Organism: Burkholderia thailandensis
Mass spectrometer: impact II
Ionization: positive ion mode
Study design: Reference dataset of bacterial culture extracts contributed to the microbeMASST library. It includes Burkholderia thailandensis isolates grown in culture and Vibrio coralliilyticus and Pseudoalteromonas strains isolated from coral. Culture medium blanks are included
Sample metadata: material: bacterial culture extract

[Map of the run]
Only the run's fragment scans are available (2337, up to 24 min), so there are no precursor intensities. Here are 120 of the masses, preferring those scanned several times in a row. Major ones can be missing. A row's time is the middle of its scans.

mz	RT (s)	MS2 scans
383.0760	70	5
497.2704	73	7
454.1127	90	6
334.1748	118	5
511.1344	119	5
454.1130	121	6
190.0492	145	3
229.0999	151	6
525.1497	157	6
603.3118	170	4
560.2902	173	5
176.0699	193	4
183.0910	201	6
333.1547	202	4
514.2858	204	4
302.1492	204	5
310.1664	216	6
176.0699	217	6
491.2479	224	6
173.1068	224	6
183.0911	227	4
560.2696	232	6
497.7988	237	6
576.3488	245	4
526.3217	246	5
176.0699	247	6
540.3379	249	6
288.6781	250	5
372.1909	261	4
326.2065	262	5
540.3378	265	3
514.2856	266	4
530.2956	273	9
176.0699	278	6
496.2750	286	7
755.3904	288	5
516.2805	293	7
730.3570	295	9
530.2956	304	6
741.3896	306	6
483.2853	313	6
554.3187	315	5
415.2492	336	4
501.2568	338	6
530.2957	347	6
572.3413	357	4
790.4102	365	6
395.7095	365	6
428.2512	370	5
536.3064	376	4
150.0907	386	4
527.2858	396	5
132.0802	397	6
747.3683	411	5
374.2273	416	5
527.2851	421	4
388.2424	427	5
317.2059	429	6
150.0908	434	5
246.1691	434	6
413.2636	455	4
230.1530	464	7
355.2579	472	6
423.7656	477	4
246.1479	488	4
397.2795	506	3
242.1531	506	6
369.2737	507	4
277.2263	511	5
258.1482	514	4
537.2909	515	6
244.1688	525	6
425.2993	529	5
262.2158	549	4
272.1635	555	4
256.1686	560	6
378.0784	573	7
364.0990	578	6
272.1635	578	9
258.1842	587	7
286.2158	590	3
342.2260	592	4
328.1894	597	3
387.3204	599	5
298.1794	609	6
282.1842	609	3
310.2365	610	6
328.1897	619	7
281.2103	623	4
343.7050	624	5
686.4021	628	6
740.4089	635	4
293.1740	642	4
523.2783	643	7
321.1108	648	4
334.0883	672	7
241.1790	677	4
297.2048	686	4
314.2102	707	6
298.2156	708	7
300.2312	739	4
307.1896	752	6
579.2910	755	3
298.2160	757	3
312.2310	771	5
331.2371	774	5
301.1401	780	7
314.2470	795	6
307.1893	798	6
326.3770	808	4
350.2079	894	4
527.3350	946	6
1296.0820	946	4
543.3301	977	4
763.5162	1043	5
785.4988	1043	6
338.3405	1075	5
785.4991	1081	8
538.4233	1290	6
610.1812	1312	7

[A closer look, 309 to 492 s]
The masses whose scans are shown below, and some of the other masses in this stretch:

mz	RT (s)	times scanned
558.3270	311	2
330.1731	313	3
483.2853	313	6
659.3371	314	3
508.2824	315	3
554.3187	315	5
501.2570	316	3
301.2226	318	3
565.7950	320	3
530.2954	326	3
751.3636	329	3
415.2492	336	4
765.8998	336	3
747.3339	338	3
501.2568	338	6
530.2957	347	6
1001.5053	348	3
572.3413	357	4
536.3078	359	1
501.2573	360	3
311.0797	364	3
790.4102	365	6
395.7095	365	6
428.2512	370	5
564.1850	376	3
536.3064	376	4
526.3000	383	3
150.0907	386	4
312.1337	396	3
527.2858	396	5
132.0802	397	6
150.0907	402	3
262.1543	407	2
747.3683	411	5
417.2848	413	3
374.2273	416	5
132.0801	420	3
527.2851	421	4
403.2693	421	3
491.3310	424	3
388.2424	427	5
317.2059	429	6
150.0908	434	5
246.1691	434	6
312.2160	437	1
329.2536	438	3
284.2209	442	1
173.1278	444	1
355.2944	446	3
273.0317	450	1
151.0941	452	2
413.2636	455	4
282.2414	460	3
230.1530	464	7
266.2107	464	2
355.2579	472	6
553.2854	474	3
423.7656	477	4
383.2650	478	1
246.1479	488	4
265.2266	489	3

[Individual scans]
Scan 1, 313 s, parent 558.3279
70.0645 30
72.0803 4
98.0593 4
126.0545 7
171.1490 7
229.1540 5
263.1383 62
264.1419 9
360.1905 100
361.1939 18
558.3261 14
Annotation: [M+H]+ of C29H43N5O6; a weak lead is CC(C)C(N)C(=O)NC(C(=O)N1CCCC1C(=O)N1CCCC1C(=O)NC(Cc1ccccc1)C(=O)O)C(C)C or something close to it. (p = 0.53).
Chance of each structure for C29H43N5O6 [M+H]+: CC(C)C(N)C(=O)NC(C(=O)N1CCCC1C(=O)N1CCCC1C(=O)NC(Cc1ccccc1)C(=O)O)C(C)C 46%; none of these 54%
Peak formulas, by exact mass: 558.3261 precursor; 360.1905 C19H26N3O4+; 263.1383 C14H19N2O3+; 229.1540 C11H21N2O3+; 171.1490 C9H19N2O+; 126.0545 C6H8NO2+; 98.0593 C5H8NO+; 72.0803 C4H10N+; 70.0645 C4H8N+

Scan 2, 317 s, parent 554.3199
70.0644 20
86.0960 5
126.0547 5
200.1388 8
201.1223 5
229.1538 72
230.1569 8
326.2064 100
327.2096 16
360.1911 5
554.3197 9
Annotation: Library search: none. Formula candidates: C31H44N3O6+, score 0.30. By mass alone: 126.0547 C6H8NO2+, 86.0960 C5H12N+, 70.0644 C4H8N+.

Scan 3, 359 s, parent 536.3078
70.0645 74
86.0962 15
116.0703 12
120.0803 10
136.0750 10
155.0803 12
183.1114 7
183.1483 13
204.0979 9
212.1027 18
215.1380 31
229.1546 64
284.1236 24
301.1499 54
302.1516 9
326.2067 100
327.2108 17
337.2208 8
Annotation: Best ion formula, uncertain: C26H42N5O7+. (p = 0.66).
Peak formulas, by exact mass: 326.2067 C16H28N3O4+; 301.1499 C12H21N4O5+; 284.1236 C12H18N3O5+; 229.1546 C11H21N2O3+; 215.1380 C10H19N2O3+; 212.1027 C9H14N3O3+; 183.1483 C10H19N2O+; 183.1114 C9H15N2O2+; 155.0803 C7H11N2O2+; 136.0750 C8H10NO+; 120.0803 C8H10N+; 116.0703 C5H10NO2+; 86.0962 C5H12N+; 70.0645 C4H8N+

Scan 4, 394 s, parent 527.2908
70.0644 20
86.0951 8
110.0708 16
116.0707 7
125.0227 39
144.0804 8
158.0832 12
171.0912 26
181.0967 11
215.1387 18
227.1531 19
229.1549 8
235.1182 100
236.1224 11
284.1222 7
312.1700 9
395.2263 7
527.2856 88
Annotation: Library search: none. Formula: undetermined. By mass alone: 171.0912 C11H11N2+, 144.0804 C10H10N+, 125.0227 C6H5O3+, 110.0708 C5H8N3+, 70.0644 C4H8N+.

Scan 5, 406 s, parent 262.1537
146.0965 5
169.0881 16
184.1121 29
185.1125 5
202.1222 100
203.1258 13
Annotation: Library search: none. Formula candidates: C14H20N3O2+, score 0.22.

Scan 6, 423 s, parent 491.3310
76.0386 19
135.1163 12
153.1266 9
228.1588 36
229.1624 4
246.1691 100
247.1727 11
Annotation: The ion is C24H47N2O8+. (p = 0.99).
Peak formulas, by exact mass: 246.1691 C12H24NO4+; 228.1588 C12H22NO3+; 153.1266 C10H17O+; 135.1163 C10H15+; 76.0386 C2H6NO2+

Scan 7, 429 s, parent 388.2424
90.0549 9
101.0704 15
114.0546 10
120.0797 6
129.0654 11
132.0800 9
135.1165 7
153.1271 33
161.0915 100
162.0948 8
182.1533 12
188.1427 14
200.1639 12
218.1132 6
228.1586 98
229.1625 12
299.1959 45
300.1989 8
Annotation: Ion C18H34N3O6+, likely [M+H]+ of C18H33N3O6; structure open. (p = 0.86).
Chance of each structure for C18H33N3O6 [M+H]+: CCCCCCCC(O)CC(=O)NCC(=O)NC(C)C(=O)NC(C)C(=O)O (in silico) 19%; none of these 81%
Peak formulas, by exact mass: 299.1959 C15H27N2O4+ loss of C3H7NO2; 228.1586 C12H22NO3+; 218.1132 C8H16N3O4+; 200.1639 C11H22NO2+; 188.1427 C13H18N+; 182.1533 C11H20NO+; 161.0915 C6H13N2O3+; 153.1271 C10H17O+; 135.1165 C10H15+; 132.0800 C9H10N+; 129.0654 C5H9N2O2+; 120.0797 C8H10N+; 114.0546 C5H8NO2+; 101.0704 C4H9N2O+; 90.0549 C3H8NO2+

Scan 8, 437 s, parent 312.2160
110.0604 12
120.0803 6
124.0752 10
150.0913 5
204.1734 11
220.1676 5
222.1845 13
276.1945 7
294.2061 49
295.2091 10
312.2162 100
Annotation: The ion is C17H30NO4+. (p = 0.99).
Peak formulas, by exact mass: 312.2162 precursor; 294.2061 C17H28NO3+ loss of H2O; 276.1945 C17H26NO2+ loss of 2 H2O; 222.1845 C14H24NO+ loss of C3H6O3; 204.1734 C14H22N+; 150.0913 C9H12NO+; 124.0752 C7H10NO+; 120.0803 C8H10N+; 110.0604 C6H8NO+

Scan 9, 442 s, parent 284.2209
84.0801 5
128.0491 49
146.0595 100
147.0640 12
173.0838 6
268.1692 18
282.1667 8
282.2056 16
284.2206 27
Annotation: Best ion formula, uncertain: C16H30NO3+. This ion alone may not settle the call.

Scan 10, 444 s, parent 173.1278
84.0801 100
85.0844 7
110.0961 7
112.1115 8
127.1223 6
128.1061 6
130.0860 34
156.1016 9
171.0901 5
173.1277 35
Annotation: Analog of N-Methyllysine (CNCCCCC(N)C(=O)O); mass difference +12.0000, +C. Likely C8H16N2O2, observed as [M+H]+.
Peak formulas, by exact mass: 173.1277 precursor; 156.1016 C8H14NO2+ loss of NH3; 130.0860 C6H12NO2+ loss of C2H5N; 128.1061 C7H14NO+ loss of CH3NO; 112.1115 C7H14N+ loss of CH3NO2; 110.0961 C7H12N+ loss of CH5NO2; 84.0801 C5H10N+ loss of C3H7NO2

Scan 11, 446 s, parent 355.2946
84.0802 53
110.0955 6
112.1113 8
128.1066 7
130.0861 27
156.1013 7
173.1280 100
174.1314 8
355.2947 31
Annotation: The ion is C20H39N2O3+. (p = 0.95). Likely class: Carboxylic acids and derivatives.
Peak formulas, by exact mass: 355.2947 precursor; 173.1280 C8H17N2O2+; 156.1013 C8H14NO2+; 130.0861 C6H12NO2+; 128.1066 C7H14NO+; 112.1113 C7H14N+; 110.0955 C7H12N+; 84.0802 C5H10N+

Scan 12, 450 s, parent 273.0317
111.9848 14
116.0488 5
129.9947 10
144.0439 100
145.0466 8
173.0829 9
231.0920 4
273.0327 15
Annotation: The ion is C13H9N2O3S+. (p = 1.00).
Peak formulas, by exact mass: 273.0327 precursor; 144.0439 C9H6NO+; 129.9947 C4H4NO2S+; 116.0488 C8H6N+; 111.9848 C4H2NOS+

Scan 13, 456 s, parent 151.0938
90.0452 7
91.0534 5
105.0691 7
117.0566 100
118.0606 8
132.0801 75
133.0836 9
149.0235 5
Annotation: Best ion formula, uncertain: C9H12NO+. The selected precursor is its M+1 isotope peak. (p = 0.60)

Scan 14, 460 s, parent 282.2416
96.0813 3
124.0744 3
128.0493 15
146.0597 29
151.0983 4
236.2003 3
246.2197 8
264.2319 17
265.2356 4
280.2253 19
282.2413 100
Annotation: The ion is C17H32NO2+.

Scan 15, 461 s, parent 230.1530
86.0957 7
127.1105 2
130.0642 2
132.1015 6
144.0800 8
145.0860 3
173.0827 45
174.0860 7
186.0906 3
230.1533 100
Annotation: Tentatively 3-Methyl-2-pentyl-1H-quinolin-4-one, CCCCCc1[nH]c2ccccc2c(=O)c1C (C15H19NO, [M+H]+). (p = 0.62). Likely class: Quinolines and derivatives.
Chance of each structure for C15H19NO [M+H]+: 3-Methyl-2-pentyl-1H-quinolin-4-one, CCCCCc1[nH]c2ccccc2c(=O)c1C 62%; 1-Methyl-2-pentyl-4(1H)-quinolinone, CCCCCc1cc(=O)c2ccccc2n1C 4%; 2-methyl-3-pentyl-1H-quinolin-4-one, CCCCCc1c(C)[nH]c2ccccc2c1=O 4%; none of these 30%
Peak formulas, by exact mass: 230.1533 precursor; 186.0906 C12H12NO+ loss of C3H8; 173.0827 C11H11NO+•; 144.0800 C10H10N+ loss of C5H10O; 130.0642 C9H8N+; 127.1105 C8H15O+; 86.0957 C5H12N+

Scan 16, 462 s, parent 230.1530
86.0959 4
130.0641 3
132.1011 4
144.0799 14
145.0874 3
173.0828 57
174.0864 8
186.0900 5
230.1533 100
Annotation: Tentatively 3-Methyl-2-pentyl-1H-quinolin-4-one, CCCCCc1[nH]c2ccccc2c(=O)c1C (C15H19NO, [M+H]+). (p = 0.62). Likely class: Quinolines and derivatives.
Chance of each structure for C15H19NO [M+H]+: 3-Methyl-2-pentyl-1H-quinolin-4-one, CCCCCc1[nH]c2ccccc2c(=O)c1C 62%; 1-Methyl-2-pentyl-4(1H)-quinolinone, CCCCCc1cc(=O)c2ccccc2n1C 4%; 2-methyl-3-pentyl-1H-quinolin-4-one, CCCCCc1c(C)[nH]c2ccccc2c1=O 4%; none of these 30%
Peak formulas, by exact mass: 230.1533 precursor; 186.0900 C12H12NO+ loss of C3H8; 173.0828 C11H11NO+•; 144.0799 C10H10N+ loss of C5H10O; 130.0641 C9H8N+; 86.0959 C5H12N+

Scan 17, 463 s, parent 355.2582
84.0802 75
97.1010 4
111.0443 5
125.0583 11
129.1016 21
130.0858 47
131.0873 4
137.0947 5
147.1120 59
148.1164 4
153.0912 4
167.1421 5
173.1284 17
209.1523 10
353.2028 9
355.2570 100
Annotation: Ion C19H35N2O4+, likely [M+H]+ of C19H34N2O4; structure open. (p = 0.86). Likely class: Carboxylic acids and derivatives.
Peak formulas, by exact mass: 355.2570 precursor; 209.1523 C13H21O2+; 173.1284 C8H17N2O2+; 167.1421 C11H19O+; 153.0912 C9H13O2+; 147.1120 C6H15N2O2+; 137.0947 C9H13O+; 130.0858 C6H12NO2+; 129.1016 C6H13N2O+; 125.0583 C7H9O2+; 111.0443 C6H7O2+; 97.1010 C7H13+; 84.0802 C5H10N+

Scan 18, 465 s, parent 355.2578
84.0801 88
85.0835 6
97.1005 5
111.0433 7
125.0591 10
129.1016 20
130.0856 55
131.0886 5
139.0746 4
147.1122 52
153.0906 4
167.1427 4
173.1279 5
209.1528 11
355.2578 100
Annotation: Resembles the [M+H]+ spectrum of FA 11:1 amide of lysine (m/z 313.2486); the precursor differs by +C2H2O. Formula C19H34N2O4, [M+H]+. Treat the relationship as a lead only.
Peak formulas, by exact mass: 355.2578 precursor; 147.1122 C6H15N2O2+; 130.0856 C6H12NO2+; 129.1016 C6H13N2O+; 97.1005 C7H13+; 84.0801 C5H10N+

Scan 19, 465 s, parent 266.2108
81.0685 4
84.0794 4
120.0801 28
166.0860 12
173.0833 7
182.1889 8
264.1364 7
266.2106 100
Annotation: Best ion formula, uncertain: C16H28NO2+. A better scan would help confirm this. (p = 0.71).
Peak formulas, by exact mass: 266.2106 precursor; 182.1889 C12H24N+ loss of C4H4O2; 166.0860 C9H12NO2+; 120.0801 C8H10N+

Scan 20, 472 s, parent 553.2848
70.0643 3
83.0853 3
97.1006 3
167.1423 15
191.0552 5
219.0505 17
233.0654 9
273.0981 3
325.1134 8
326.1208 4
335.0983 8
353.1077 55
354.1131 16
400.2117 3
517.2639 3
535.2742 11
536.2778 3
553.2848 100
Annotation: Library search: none. Formula candidates: C26H41N4O9+, score 0.41. Losses from the precursor: H2O to 535.2742. By mass alone: 167.1423 C11H19O+, 70.0643 C4H8N+.

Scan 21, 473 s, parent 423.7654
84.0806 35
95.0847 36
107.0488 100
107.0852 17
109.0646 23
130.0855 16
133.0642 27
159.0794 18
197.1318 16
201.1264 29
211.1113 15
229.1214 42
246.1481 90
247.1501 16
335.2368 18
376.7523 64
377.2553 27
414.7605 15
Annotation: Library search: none. Formula: undetermined. By mass alone: 130.0855 C6H12NO2+, 109.0646 C7H9O+, 107.0852 C8H11+, 107.0488 C7H7O+, 95.0847 C7H11+, 84.0806 C5H10N+.

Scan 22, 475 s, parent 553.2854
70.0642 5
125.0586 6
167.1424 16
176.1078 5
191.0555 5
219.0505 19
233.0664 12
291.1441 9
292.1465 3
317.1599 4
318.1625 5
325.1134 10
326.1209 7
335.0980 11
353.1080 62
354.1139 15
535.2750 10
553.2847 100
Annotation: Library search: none. Formula: undetermined. Losses from the precursor: H2O to 535.2750. By mass alone: 167.1424 C11H19O+.

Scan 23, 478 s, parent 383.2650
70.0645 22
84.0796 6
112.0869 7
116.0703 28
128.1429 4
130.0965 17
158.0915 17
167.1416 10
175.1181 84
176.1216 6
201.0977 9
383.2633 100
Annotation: Ion C19H35N4O4+, likely [M+H]+ of C19H34N4O4; structure open. (p = 0.99). Likely class: Carboxylic acids and derivatives.
Peak formulas, by exact mass: 383.2633 precursor; 201.0977 C7H13N4O3+; 175.1181 C6H15N4O2+; 167.1416 C11H19O+; 158.0915 C6H12N3O2+; 130.0965 C5H12N3O+; 128.1429 C8H18N+; 116.0703 C5H10NO2+; 112.0869 C5H10N3+; 84.0796 C5H10N+; 70.0645 C4H8N+

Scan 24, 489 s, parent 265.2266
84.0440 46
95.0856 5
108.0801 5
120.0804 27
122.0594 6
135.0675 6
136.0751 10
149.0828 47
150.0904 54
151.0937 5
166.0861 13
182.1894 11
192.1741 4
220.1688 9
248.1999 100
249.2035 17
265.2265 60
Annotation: C16H29N2O+ fits the precursor's mass; [M+H]+ of C16H28N2O. Structure not assigned.
Peak formulas, by exact mass: 265.2265 precursor; 248.1999 C16H26NO+ loss of NH3; 220.1688 C14H22NO+ loss of C2H7N; 192.1741 C13H22N+ loss of C3H7NO; 182.1894 C12H24N+ loss of C4H5NO; 150.0904 C9H12NO+; 149.0828 C9H11NO+•; 136.0751 C8H10NO+; 122.0594 C7H8NO+; 120.0804 C8H10N+; 108.0801 C7H10N+; 95.0856 C7H11+; 84.0440 C4H6NO+

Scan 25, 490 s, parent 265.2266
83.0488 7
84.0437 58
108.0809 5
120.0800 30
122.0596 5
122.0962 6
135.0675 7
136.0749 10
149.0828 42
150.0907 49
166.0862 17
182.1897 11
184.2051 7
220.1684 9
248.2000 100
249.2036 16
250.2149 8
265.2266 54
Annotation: Formula only (level 4): C16H28N2O, [M+H]+.
Peak formulas, by exact mass: 265.2266 precursor; 248.2000 C16H26NO+ loss of NH3; 220.1684 C14H22NO+ loss of C2H7N; 184.2051 C12H26N+ loss of C4H3NO; 182.1897 C12H24N+ loss of C4H5NO; 150.0907 C9H12NO+; 149.0828 C9H11NO+•; 136.0749 C8H10NO+; 122.0962 C8H12N+; 122.0596 C7H8NO+; 120.0800 C8H10N+; 108.0809 C7H10N+; 84.0437 C4H6NO+; 83.0488 C5H7O+

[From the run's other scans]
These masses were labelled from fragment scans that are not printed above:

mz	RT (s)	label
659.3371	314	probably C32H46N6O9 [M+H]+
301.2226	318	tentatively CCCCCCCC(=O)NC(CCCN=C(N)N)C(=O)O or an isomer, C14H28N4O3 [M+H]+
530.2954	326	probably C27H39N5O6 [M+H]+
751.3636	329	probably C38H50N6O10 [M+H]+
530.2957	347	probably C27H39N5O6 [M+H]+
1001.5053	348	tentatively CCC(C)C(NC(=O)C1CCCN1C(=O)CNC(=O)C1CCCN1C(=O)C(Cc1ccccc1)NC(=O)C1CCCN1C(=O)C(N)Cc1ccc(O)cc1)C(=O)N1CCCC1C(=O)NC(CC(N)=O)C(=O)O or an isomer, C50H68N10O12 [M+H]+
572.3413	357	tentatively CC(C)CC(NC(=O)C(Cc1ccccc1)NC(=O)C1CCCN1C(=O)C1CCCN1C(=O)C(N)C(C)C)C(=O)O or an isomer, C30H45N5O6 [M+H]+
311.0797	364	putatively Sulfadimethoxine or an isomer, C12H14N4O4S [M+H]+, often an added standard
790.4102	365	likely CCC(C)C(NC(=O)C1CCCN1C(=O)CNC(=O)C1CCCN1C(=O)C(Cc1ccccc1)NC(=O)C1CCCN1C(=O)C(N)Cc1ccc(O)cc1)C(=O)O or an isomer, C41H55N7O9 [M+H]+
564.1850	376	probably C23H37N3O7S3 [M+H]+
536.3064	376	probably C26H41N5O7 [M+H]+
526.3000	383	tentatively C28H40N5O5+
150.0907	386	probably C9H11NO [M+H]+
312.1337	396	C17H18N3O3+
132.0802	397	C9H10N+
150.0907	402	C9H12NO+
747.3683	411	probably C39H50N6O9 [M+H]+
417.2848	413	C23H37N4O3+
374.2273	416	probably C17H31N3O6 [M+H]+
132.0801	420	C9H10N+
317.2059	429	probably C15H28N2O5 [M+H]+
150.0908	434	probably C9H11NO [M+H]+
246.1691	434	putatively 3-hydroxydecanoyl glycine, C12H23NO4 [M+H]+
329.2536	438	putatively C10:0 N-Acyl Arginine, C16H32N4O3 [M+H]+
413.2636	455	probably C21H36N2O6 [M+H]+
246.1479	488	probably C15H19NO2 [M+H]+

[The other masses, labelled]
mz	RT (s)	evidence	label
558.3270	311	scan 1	tentatively CC(C)C(N)C(=O)NC(C(=O)N1CCCC1C(=O)N1CCCC1C(=O)NC(Cc1ccccc1)C(=O)O)C(C)C or an isomer, C29H43N5O6 [M+H]+
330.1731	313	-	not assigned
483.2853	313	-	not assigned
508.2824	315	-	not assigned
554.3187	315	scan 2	not assigned
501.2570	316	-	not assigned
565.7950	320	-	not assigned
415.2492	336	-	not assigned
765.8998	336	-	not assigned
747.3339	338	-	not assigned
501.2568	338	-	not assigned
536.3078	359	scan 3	tentatively C26H42N5O7+
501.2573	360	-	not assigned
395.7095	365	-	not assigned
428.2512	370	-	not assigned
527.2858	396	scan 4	not assigned
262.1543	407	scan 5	not assigned
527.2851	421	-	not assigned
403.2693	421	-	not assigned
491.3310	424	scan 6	C24H47N2O8+
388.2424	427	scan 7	probably C18H33N3O6 [M+H]+
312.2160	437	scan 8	C17H30NO4+
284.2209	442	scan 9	tentatively C16H30NO3+
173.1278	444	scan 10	probably C8H16N2O2 [M+H]+
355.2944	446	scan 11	C20H39N2O3+
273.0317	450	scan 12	C13H9N2O3S+
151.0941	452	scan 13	perhaps an isotope peak of C9H12NO+
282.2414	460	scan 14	probably C17H32NO2+
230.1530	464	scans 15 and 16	tentatively 3-Methyl-2-pentyl-1H-quinolin-4-one, C15H19NO [M+H]+
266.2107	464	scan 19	tentatively C16H28NO2+
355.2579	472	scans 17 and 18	probably C19H34N2O4 [M+H]+
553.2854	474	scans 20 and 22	not assigned
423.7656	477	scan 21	not assigned
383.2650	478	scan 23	probably C19H34N4O4 [M+H]+
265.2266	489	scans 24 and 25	probably C16H28N2O [M+H]+